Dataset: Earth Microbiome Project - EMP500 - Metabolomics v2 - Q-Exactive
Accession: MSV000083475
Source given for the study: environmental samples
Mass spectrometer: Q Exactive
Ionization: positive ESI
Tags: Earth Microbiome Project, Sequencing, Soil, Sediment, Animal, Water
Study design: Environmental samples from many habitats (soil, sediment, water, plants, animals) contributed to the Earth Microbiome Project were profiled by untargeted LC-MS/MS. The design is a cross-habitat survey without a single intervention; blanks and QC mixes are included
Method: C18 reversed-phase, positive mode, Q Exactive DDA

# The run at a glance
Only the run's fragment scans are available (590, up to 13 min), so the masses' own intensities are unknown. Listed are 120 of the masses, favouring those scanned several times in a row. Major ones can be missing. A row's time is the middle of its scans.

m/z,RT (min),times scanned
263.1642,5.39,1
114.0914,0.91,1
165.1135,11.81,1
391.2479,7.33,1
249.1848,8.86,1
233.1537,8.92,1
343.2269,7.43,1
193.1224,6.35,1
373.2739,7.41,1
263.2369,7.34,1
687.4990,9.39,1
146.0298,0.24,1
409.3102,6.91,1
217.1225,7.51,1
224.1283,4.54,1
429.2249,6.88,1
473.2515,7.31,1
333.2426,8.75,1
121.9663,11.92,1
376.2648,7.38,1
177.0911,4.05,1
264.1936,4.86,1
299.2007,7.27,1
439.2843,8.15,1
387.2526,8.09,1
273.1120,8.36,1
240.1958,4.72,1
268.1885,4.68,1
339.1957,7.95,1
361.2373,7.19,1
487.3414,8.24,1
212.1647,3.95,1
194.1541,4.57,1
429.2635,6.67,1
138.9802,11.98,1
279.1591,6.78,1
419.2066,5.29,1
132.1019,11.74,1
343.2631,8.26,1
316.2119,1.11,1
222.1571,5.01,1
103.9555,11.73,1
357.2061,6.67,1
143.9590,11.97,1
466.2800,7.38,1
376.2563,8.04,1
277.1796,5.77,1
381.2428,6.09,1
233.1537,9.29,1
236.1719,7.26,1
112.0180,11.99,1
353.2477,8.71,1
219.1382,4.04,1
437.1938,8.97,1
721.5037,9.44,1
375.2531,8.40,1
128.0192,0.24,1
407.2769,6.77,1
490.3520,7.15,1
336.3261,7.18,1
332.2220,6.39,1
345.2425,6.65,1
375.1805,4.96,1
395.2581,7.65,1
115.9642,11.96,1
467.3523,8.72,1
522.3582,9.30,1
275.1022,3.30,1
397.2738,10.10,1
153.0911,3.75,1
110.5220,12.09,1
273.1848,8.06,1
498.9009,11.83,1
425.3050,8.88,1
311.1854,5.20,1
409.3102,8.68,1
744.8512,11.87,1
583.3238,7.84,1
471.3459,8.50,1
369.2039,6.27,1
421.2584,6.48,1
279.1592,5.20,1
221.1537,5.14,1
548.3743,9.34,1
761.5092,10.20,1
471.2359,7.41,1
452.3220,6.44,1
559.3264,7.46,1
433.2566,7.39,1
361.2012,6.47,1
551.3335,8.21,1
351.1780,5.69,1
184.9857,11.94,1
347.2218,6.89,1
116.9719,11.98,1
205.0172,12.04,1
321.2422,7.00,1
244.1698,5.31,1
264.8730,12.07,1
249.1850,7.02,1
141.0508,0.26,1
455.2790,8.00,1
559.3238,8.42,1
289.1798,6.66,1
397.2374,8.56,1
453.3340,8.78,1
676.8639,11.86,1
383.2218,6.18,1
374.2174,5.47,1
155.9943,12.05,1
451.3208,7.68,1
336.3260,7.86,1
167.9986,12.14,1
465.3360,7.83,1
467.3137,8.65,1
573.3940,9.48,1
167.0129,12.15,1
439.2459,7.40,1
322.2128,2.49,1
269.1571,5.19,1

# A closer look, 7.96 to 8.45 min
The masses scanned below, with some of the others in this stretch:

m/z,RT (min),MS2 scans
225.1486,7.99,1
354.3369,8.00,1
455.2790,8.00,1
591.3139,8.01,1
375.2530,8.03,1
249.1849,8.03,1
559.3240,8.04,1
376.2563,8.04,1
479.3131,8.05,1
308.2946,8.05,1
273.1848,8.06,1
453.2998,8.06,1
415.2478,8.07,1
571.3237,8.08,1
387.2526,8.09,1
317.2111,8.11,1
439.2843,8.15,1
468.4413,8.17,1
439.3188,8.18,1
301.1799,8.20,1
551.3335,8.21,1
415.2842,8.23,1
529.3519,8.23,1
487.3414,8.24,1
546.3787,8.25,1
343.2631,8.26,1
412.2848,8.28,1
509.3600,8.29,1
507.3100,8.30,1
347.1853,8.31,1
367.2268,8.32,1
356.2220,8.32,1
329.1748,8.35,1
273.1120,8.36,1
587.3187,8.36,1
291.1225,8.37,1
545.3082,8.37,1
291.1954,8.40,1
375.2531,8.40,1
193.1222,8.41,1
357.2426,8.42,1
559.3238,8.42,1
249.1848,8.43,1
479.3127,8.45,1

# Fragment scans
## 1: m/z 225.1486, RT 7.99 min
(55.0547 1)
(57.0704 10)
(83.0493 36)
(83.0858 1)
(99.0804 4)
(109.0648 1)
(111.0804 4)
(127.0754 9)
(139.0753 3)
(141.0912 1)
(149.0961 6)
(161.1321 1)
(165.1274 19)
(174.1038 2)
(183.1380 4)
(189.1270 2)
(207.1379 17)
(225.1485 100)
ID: Composition C13H21O3+; not identified further. Confidence 1.00.
Annotated peaks:
55.0547 C4H7+
57.0704 C4H9+
83.0493 C5H7O+
99.0804 C6H11O+
111.0804 C7H11O+
127.0754 C7H11O2+ loss of C6H10O
139.0753 C8H11O2+ loss of C5H10O
149.0961 C10H13O+ loss of C3H8O2
165.1274 C11H17O+ loss of C2H4O2
183.1380 C11H19O2+ loss of C2H2O
189.1270 C13H17O+ loss of 2 H2O
207.1379 C13H19O2+ loss of H2O
225.1485 precursor

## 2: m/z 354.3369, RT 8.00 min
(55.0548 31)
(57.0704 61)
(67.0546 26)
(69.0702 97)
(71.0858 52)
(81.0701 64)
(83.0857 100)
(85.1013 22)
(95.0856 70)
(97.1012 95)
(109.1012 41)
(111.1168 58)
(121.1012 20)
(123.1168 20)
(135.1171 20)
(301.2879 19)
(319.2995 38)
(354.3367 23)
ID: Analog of FA 22:1 amide; mass difference +15.9949, +O. That gives C22H43NO2 ([M+H]+). Reads as an extra oxygen (hydroxylated or oxidized form). The link is tentative.
Annotated peaks:
55.0548 C4H7+
57.0704 C4H9+
67.0546 C5H7+
69.0702 C5H9+
71.0858 C5H11+
81.0701 C6H9+
83.0857 C6H11+
85.1013 C6H13+
95.0856 C7H11+
97.1012 C7H13+
109.1012 C8H13+
111.1168 C8H15+
121.1012 C9H13+
123.1168 C9H15+
135.1171 C10H15+
319.2995 C22H39O+ loss of H2O + NH3
354.3367 precursor

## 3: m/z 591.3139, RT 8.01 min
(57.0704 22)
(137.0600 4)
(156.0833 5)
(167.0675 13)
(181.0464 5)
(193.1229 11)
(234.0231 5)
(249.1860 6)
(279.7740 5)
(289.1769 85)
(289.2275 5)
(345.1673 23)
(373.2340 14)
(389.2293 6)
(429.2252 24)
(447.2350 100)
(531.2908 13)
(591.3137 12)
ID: Ion C30H48NaO10+, likely [M+Na]+ of C30H48O10; structure open. Confidence 0.71.
Annotated peaks:
57.0704 C4H9+
137.0600 C8H9O2+
167.0675 C7H12NaO3+
181.0464 C7H10NaO4+
193.1229 C12H17O2+
289.1769 C16H26NaO3+
345.1673 C18H26NaO5+
373.2340 C21H34NaO4+
389.2293 C21H34NaO5+
429.2252 C23H34NaO6+
447.2350 C23H36NaO7+
531.2908 C28H44NaO8+ loss of C2H4O2
591.3137 precursor

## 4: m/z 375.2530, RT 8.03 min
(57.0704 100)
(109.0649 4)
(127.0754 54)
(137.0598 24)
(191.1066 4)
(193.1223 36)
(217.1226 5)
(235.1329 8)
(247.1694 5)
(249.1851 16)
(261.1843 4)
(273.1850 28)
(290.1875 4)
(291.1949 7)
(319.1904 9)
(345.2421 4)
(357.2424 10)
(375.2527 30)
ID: Composition C23H35O4+; not identified further. Confidence 0.96.
Annotated peaks:
57.0704 C4H9+
127.0754 C7H11O2+
137.0598 C8H9O2+
193.1223 C12H17O2+
217.1226 C14H17O2+
235.1329 C14H19O3+
247.1694 C16H23O2+
249.1851 C16H25O2+
261.1843 C17H25O2+
273.1850 C18H25O2+
291.1949 C18H27O3+ loss of C5H8O
319.1904 C19H27O4+ loss of C4H8
345.2421 C22H33O3+ loss of CH2O
357.2424 C23H33O3+ loss of H2O
375.2527 precursor

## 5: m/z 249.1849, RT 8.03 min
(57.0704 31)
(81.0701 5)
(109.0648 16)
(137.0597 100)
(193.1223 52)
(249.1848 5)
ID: Composition C16H25O2+; not identified further. Confidence 1.00.
Annotated peaks:
57.0704 C4H9+
81.0701 C6H9+
109.0648 C7H9O+
137.0597 C8H9O2+
193.1223 C12H17O2+ loss of C4H8
249.1848 precursor

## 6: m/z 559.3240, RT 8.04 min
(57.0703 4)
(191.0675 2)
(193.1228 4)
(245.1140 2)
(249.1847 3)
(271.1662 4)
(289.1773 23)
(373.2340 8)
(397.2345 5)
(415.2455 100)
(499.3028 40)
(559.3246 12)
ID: Ion C30H48NaO8+, likely [M+Na]+ of C30H48O8; structure open. Confidence 0.98.
Annotated peaks:
57.0703 C4H9+
289.1773 C16H26NaO3+
373.2340 C21H34NaO4+
397.2345 C23H34NaO4+
415.2455 C23H36NaO5+
499.3028 C28H44NaO6+ loss of C2H4O2
559.3246 precursor

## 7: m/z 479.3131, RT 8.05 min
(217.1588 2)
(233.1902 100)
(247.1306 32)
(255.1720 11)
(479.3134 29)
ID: Composition C29H44NaO4+; not identified further. Confidence 0.92. Class: Prenol lipids. This ion alone may not settle the call.
Annotated peaks:
233.1902 C16H25O+
247.1306 C13H20NaO3+
255.1720 C16H24NaO+
479.3134 precursor

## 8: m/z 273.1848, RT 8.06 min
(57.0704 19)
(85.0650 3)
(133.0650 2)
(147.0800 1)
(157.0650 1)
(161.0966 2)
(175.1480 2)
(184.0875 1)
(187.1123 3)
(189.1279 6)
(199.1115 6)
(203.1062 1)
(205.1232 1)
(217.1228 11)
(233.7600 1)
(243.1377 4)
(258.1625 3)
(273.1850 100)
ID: Ion C18H25O2+, likely [M+H]+ of C18H24O2; structure open. Confidence 0.76.
Annotated peaks:
57.0704 C4H9+
85.0650 C5H9O+
133.0650 C9H9O+
147.0800 C10H11O+
157.0650 C11H9O+
161.0966 C11H13O+
175.1480 C13H19+ loss of C5H6O2
187.1123 C13H15O+ loss of C5H10O
189.1279 C13H17O+ loss of C5H8O
199.1115 C14H15O+ loss of C4H10O
203.1062 C13H15O2+ loss of C5H10
205.1232 C13H17O2+ loss of C5H8
217.1228 C14H17O2+ loss of C4H8
243.1377 C16H19O2+ loss of C2H6
273.1850 precursor

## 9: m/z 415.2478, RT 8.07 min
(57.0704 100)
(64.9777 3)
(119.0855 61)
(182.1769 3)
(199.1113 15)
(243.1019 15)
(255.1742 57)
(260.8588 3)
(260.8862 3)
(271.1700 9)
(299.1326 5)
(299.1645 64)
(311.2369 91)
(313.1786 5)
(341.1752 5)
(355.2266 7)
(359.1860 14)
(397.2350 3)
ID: Composition C25H35O5+; not identified further. Confidence 0.96. Class: Benzene and substituted derivatives.
Annotated peaks:
57.0704 C4H9+
119.0855 C9H11+
199.1113 C14H15O+
243.1019 C15H15O3+
255.1742 C18H23O+
271.1700 C18H23O2+
299.1645 C19H23O3+
311.2369 C22H31O+
313.1786 C20H25O3+
341.1752 C21H25O4+ loss of C4H10O
355.2266 C23H31O3+ loss of C2H4O2
359.1860 C21H27O5+ loss of C4H8

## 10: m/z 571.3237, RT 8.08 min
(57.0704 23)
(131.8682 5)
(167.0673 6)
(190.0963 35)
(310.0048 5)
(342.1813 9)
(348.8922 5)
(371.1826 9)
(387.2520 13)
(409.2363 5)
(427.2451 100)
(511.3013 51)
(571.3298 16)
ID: Ion C31H48NaO8+, likely [M+Na]+ of C31H48O8; structure open. Confidence 0.98.
Annotated peaks:
57.0704 C4H9+
167.0673 C7H12NaO3+
371.1826 C20H28NaO5+
409.2363 C24H34NaO4+
427.2451 C24H36NaO5+
511.3013 C29H44NaO6+ loss of C2H4O2
571.3298 precursor

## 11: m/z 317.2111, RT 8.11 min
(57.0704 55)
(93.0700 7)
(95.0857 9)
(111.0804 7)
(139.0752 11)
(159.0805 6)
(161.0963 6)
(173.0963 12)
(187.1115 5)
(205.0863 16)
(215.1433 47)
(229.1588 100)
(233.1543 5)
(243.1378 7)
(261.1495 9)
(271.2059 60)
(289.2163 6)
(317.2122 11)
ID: Composition C20H29O3+; not identified further. Confidence 1.00.
Annotated peaks:
57.0704 C4H9+
93.0700 C7H9+
95.0857 C7H11+
111.0804 C7H11O+
139.0752 C8H11O2+
159.0805 C11H11O+
161.0963 C11H13O+
173.0963 C12H13O+
187.1115 C13H15O+
205.0863 C12H13O3+
215.1433 C15H19O+
229.1588 C16H21O+ loss of C4H8O2
233.1543 C15H21O2+ loss of C5H8O
243.1378 C16H19O2+ loss of C4H10O
261.1495 C16H21O3+ loss of C4H8
271.2059 C19H27O+ loss of CH2O2
289.2163 C19H29O2+ loss of CO
317.2122 precursor

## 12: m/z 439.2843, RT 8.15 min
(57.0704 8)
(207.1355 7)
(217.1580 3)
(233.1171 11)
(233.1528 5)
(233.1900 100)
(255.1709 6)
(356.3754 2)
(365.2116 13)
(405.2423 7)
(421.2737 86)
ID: Best ion formula, uncertain: C28H39O4+. Confidence 0.77.
Annotated peaks:
57.0704 C4H9+
233.1171 C14H17O3+
233.1528 C15H21O2+
233.1900 C16H25O+
365.2116 C24H29O3+ loss of C4H10O
405.2423 C27H33O3+
421.2737 C28H37O3+ loss of H2O

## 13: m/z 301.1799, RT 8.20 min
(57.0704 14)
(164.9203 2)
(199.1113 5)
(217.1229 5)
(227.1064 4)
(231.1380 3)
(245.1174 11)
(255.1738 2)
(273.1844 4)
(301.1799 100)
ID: Composition C19H25O3+; not identified further. Confidence 1.00.
Annotated peaks:
57.0704 C4H9+
199.1113 C14H15O+
217.1229 C14H17O2+ loss of C5H8O
227.1064 C15H15O2+ loss of C4H10O
231.1380 C15H19O2+ loss of C4H6O
245.1174 C15H17O3+ loss of C4H8
255.1738 C18H23O+ loss of CH2O2
273.1844 C18H25O2+ loss of CO
301.1799 precursor

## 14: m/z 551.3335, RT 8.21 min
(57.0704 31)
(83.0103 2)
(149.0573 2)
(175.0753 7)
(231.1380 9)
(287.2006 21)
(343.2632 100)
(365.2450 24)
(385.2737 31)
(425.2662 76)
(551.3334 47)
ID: Ion C32H48NaO6+, likely [M+Na]+ of C32H48O6; structure open. Confidence 0.96.
Annotated peaks:
57.0704 C4H9+
175.0753 C11H11O2+
231.1380 C15H19O2+
287.2006 C19H27O2+
343.2632 C23H35O2+
365.2450 C23H34NaO2+
385.2737 C25H37O3+
425.2662 C25H38NaO4+
551.3334 precursor

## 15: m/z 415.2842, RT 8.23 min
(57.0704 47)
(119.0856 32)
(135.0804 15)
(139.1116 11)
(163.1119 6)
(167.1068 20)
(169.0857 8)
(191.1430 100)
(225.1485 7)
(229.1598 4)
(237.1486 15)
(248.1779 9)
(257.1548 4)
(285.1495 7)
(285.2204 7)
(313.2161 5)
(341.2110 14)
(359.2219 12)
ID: Composition C26H39O4+; not identified further. Confidence 0.98.
Annotated peaks:
57.0704 C4H9+
119.0856 C9H11+
135.0804 C9H11O+
139.1116 C9H15O+
163.1119 C11H15O+
167.1068 C10H15O2+
169.0857 C9H13O3+
191.1430 C13H19O+
225.1485 C13H21O3+
237.1486 C14H21O3+
285.1495 C18H21O3+
285.2204 C20H29O+
313.2161 C21H29O2+
341.2110 C22H29O3+ loss of C4H10O
359.2219 C22H31O4+ loss of C4H8

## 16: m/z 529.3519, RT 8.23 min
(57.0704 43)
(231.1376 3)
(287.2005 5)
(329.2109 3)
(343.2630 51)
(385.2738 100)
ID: Appears at about the same time as scan 14, and the two masses fit one molecule, C32H48O6, as [M+Na]+ there and [M+H]+ here. The ion is then C32H49O6+.
Annotated peaks:
57.0704 C4H9+
287.2005 C19H27O2+
343.2630 C23H35O2+
385.2738 C25H37O3+

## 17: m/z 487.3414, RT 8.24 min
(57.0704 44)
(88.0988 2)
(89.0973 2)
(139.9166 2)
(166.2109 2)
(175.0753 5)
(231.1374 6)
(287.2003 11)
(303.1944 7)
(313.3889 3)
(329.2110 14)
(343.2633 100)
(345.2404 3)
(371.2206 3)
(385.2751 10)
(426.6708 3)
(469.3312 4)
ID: Precursor ion composition C30H47O5+; no structure assigned.
Annotated peaks:
57.0704 C4H9+
175.0753 C11H11O2+
231.1374 C15H19O2+
287.2003 C19H27O2+
303.1944 C19H27O3+
329.2110 C21H29O3+
343.2633 C23H35O2+
385.2751 C25H37O3+
469.3312 C30H45O4+ loss of H2O

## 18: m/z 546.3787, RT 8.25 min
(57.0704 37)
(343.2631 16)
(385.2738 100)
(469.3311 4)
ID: Appears at about the same time as scan 14, and the two masses fit one molecule, C32H48O6, as [M+Na]+ there and [M+NH4]+ here. So this ion is probably C32H52NO6+.
Annotated peaks:
57.0704 C4H9+
343.2631 C23H35O2+
385.2738 C25H37O3+
469.3311 C30H45O4+ loss of C2H7NO2

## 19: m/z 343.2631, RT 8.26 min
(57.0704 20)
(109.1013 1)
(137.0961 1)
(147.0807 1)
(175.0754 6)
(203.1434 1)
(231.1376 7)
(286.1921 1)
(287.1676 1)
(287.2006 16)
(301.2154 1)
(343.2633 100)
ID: Composition C23H35O2+; not identified further. Confidence 0.99.
Annotated peaks:
57.0704 C4H9+
109.1013 C8H13+
137.0961 C9H13O+
147.0807 C10H11O+
175.0754 C11H11O2+
231.1376 C15H19O2+
287.2006 C19H27O2+ loss of C4H8
343.2633 precursor

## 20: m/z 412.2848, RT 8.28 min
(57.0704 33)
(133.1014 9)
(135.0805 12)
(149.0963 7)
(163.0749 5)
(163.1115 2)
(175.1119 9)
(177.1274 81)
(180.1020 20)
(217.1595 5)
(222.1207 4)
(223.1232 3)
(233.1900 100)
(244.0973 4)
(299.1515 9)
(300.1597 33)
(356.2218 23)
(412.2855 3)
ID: Composition C26H38NO3+; not identified further. Confidence 0.99.
Annotated peaks:
57.0704 C4H9+
133.1014 C10H13+
135.0805 C9H11O+
149.0963 C10H13O+
163.0749 C10H11O2+
175.1119 C12H15O+
177.1274 C12H17O+
180.1020 C10H14NO2+
217.1595 C15H21O+
233.1900 C16H25O+
300.1597 C18H22NO3+
356.2218 C22H30NO3+ loss of C4H8
412.2855 precursor

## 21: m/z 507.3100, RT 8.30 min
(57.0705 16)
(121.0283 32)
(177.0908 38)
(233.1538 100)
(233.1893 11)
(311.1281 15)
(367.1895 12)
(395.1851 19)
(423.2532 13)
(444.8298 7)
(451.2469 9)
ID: Best ion formula, uncertain: C32H43O5+. Confidence 0.65.
Annotated peaks:
57.0705 C4H9+
121.0283 C7H5O2+
177.0908 C11H13O2+
233.1538 C15H21O2+
233.1893 C16H25O+
311.1281 C19H19O4+
367.1895 C23H27O4+
395.1851 C24H27O5+
423.2532 C27H35O4+ loss of C5H8O
451.2469 C28H35O5+ loss of C4H8

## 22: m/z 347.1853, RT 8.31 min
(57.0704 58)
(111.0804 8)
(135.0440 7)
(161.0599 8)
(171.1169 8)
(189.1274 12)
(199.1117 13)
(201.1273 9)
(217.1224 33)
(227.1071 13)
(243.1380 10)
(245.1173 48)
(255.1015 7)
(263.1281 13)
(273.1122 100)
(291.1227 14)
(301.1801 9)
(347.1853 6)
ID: Composition C20H27O5+; not identified further. Confidence 1.00.
Annotated peaks:
57.0704 C4H9+
111.0804 C7H11O+
135.0440 C8H7O2+
161.0599 C10H9O2+
171.1169 C13H15+
189.1274 C13H17O+
199.1117 C14H15O+
201.1273 C14H17O+
217.1224 C14H17O2+
227.1071 C15H15O2+
243.1380 C16H19O2+
245.1173 C15H17O3+
263.1281 C15H19O4+ loss of C5H8O
273.1122 C16H17O4+ loss of C4H10O
291.1227 C16H19O5+ loss of C4H8
301.1801 C19H25O3+ loss of CH2O2
347.1853 precursor

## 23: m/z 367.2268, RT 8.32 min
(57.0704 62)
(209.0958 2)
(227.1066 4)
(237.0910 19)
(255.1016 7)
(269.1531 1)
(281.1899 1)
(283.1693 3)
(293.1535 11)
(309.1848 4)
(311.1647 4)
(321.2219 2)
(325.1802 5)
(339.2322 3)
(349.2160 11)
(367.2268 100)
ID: Composition C24H31O3+; not identified further. Confidence 0.99.
Annotated peaks:
57.0704 C4H9+
227.1066 C15H15O2+
237.0910 C16H13O2+
255.1016 C16H15O3+
283.1693 C19H23O2+ loss of C5H8O
293.1535 C20H21O2+ loss of C4H10O
309.1848 C21H25O2+ loss of C3H6O
311.1647 C20H23O3+ loss of C4H8
325.1802 C21H25O3+ loss of C3H6
339.2322 C23H31O2+ loss of CO
349.2160 C24H29O2+ loss of H2O
367.2268 precursor

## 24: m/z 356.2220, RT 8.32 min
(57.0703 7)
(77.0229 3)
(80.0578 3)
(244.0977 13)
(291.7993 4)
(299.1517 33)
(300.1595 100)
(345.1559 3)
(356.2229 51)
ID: Composition C22H30NO3+; not identified further. Confidence 0.96. Class: Benzene and substituted derivatives.
Annotated peaks:
57.0703 C4H9+
244.0977 C14H14NO3+
299.1517 C18H21NO3+•
300.1595 C18H22NO3+ loss of C4H8
356.2229 precursor

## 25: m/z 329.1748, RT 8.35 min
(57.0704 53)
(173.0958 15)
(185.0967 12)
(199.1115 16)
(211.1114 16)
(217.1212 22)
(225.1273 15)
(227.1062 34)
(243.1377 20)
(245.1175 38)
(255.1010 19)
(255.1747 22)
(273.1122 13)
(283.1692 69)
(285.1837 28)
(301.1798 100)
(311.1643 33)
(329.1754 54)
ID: Composition C20H25O4+; not identified further. Confidence 1.00.
Annotated peaks:
57.0704 C4H9+
173.0958 C12H13O+
185.0967 C13H13O+
199.1115 C14H15O+
211.1114 C15H15O+
225.1273 C16H17O+
227.1062 C15H15O2+
243.1377 C16H19O2+ loss of C4H6O2
245.1175 C15H17O3+ loss of C5H8O
255.1010 C16H15O3+ loss of C4H10O
255.1747 C18H23O+ loss of C2H2O3
273.1122 C16H17O4+ loss of C4H8
283.1692 C19H23O2+ loss of CH2O2
285.1837 C19H25O2+ loss of CO2
301.1798 C19H25O3+ loss of CO
311.1643 C20H23O3+ loss of H2O
329.1754 precursor

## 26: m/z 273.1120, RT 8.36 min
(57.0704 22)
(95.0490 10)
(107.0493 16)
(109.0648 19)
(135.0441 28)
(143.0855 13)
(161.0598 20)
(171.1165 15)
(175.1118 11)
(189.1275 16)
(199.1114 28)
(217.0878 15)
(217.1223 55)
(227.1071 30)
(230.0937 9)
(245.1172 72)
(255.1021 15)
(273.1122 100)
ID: Composition C16H17O4+; not identified further. Confidence 1.00.
Annotated peaks:
57.0704 C4H9+
95.0490 C6H7O+
107.0493 C7H7O+
109.0648 C7H9O+
135.0441 C8H7O2+
143.0855 C11H11+
161.0598 C10H9O2+
171.1165 C13H15+
175.1118 C12H15O+ loss of C4H2O3
189.1275 C13H17O+ loss of C3O3
199.1114 C14H15O+ loss of C2H2O3
217.1223 C14H17O2+ loss of C2O2
227.1071 C15H15O2+ loss of CH2O2
230.0937 C14H14O3+•
245.1172 C15H17O3+ loss of CO
255.1021 C16H15O3+ loss of H2O
273.1122 precursor

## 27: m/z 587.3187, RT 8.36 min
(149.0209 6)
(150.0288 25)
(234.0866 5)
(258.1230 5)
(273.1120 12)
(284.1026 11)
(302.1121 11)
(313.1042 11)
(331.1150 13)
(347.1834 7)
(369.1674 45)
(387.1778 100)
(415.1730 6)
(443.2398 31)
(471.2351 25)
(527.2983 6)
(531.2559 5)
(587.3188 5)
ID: Ion C31H48NaO9+, likely [M+Na]+ of C31H48O9; structure open. Confidence 0.97.
Annotated peaks:
149.0209 C6H6NaO3+
273.1120 C16H17O4+
284.1026 C15H17NaO4+•
302.1121 C15H19NaO5+•
313.1042 C16H18NaO5+
331.1150 C16H20NaO6+
347.1834 C18H28NaO5+
369.1674 C20H26NaO5+
387.1778 C20H28NaO6+
415.1730 C21H28NaO7+
443.2398 C24H36NaO6+
471.2351 C25H36NaO7+
527.2983 C29H44NaO7+ loss of C2H4O2
531.2559 C27H40NaO9+ loss of C4H8
587.3188 precursor

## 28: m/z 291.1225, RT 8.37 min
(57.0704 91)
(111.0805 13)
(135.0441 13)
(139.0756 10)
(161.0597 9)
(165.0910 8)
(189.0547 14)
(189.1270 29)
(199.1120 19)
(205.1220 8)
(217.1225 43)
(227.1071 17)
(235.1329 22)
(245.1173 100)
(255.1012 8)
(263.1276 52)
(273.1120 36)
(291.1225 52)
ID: Composition C16H19O5+; not identified further. Confidence 1.00.
Annotated peaks:
57.0704 C4H9+
111.0805 C7H11O+
135.0441 C8H7O2+
139.0756 C8H11O2+
161.0597 C10H9O2+
165.0910 C10H13O2+
189.0547 C11H9O3+
189.1270 C13H17O+
199.1120 C14H15O+ loss of C2H4O4
205.1220 C13H17O2+ loss of C3H2O3
217.1225 C14H17O2+ loss of C2H2O3
227.1071 C15H15O2+ loss of CH2O2 + H2O
235.1329 C14H19O3+ loss of C2O2
245.1173 C15H17O3+ loss of CH2O2
255.1012 C16H15O3+ loss of 2 H2O
263.1276 C15H19O4+ loss of CO
273.1120 C16H17O4+ loss of H2O
291.1225 precursor

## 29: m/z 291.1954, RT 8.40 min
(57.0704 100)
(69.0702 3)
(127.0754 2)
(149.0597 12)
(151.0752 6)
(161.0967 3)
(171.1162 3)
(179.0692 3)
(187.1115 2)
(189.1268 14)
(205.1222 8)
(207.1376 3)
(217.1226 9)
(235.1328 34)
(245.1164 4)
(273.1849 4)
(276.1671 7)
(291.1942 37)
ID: Composition C18H27O3+; not identified further. Confidence 0.99.
Annotated peaks:
57.0704 C4H9+
149.0597 C9H9O2+
151.0752 C9H11O2+
189.1268 C13H17O+
205.1222 C13H17O2+ loss of C5H10O
217.1226 C14H17O2+ loss of C4H10O
235.1328 C14H19O3+ loss of C4H8
273.1849 C18H25O2+ loss of H2O
291.1942 precursor

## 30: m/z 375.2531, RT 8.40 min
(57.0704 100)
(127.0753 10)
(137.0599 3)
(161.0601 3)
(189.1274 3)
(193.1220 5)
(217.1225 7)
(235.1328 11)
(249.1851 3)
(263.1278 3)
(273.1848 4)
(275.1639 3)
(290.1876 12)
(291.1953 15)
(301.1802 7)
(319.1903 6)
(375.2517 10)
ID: Composition C23H35O4+; not identified further. Confidence 0.99.
Annotated peaks:
57.0704 C4H9+
127.0753 C7H11O2+
193.1220 C12H17O2+
217.1225 C14H17O2+
235.1328 C14H19O3+
290.1876 C18H26O3+•
291.1953 C18H27O3+ loss of C5H8O
301.1802 C19H25O3+ loss of C4H10O
319.1903 C19H27O4+ loss of C4H8
375.2517 precursor

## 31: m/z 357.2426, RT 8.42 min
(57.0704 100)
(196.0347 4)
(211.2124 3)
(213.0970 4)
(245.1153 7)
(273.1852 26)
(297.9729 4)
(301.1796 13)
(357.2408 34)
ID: Composition C23H33O3+; not identified further. Confidence 0.99.
Annotated peaks:
57.0704 C4H9+
273.1852 C18H25O2+ loss of C5H8O
301.1796 C19H25O3+ loss of C4H8
357.2408 precursor

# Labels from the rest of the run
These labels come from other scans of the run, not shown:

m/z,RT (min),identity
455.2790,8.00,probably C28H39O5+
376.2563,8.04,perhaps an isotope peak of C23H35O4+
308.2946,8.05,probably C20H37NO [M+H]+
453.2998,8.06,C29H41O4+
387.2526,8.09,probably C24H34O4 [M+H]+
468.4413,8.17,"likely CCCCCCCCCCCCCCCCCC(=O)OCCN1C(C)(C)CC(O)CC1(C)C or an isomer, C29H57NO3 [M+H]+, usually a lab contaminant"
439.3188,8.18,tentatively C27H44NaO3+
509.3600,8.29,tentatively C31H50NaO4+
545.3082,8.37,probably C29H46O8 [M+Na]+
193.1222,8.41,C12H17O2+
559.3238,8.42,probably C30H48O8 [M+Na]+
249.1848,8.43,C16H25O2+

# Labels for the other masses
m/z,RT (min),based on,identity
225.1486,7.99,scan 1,C13H21O3+
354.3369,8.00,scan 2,probably C22H43NO2 [M+H]+
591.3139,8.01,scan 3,probably C30H48O10 [M+Na]+
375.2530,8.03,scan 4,C23H35O4+
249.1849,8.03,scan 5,C16H25O2+
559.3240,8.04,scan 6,probably C30H48O8 [M+Na]+
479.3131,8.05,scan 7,probably C29H44NaO4+
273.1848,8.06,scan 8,probably C18H24O2 [M+H]+
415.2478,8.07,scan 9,C25H35O5+
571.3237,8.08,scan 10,probably C31H48O8 [M+Na]+
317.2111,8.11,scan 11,C20H29O3+
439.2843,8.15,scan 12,tentatively C28H39O4+
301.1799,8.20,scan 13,C19H25O3+
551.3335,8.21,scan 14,probably C32H48O6 [M+Na]+
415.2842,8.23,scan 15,C26H39O4+
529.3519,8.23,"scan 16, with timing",probably [M+H]+ of the molecule that gives 551.3335 (C32H48O6)
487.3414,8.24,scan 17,C30H47O5+
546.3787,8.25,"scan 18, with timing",probably [M+NH4]+ of the molecule that gives 551.3335 (C32H48O6)
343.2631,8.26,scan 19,C23H35O2+
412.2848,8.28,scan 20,C26H38NO3+
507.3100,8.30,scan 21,tentatively C32H43O5+
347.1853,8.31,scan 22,C20H27O5+
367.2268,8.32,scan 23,C24H31O3+
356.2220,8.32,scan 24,C22H30NO3+
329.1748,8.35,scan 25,C20H25O4+
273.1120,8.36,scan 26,C16H17O4+
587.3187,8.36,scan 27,probably C31H48O9 [M+Na]+
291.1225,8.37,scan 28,C16H19O5+
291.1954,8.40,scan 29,C18H27O3+
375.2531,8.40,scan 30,C23H35O4+
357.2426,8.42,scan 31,C23H33O3+
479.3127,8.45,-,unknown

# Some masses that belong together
- At 8.21 min, 3 masses probably come from one molecule, C32H48O6: 551.3335 [M+Na]+, 529.3519 [M+H]+ and 546.3787 [M+NH4]+.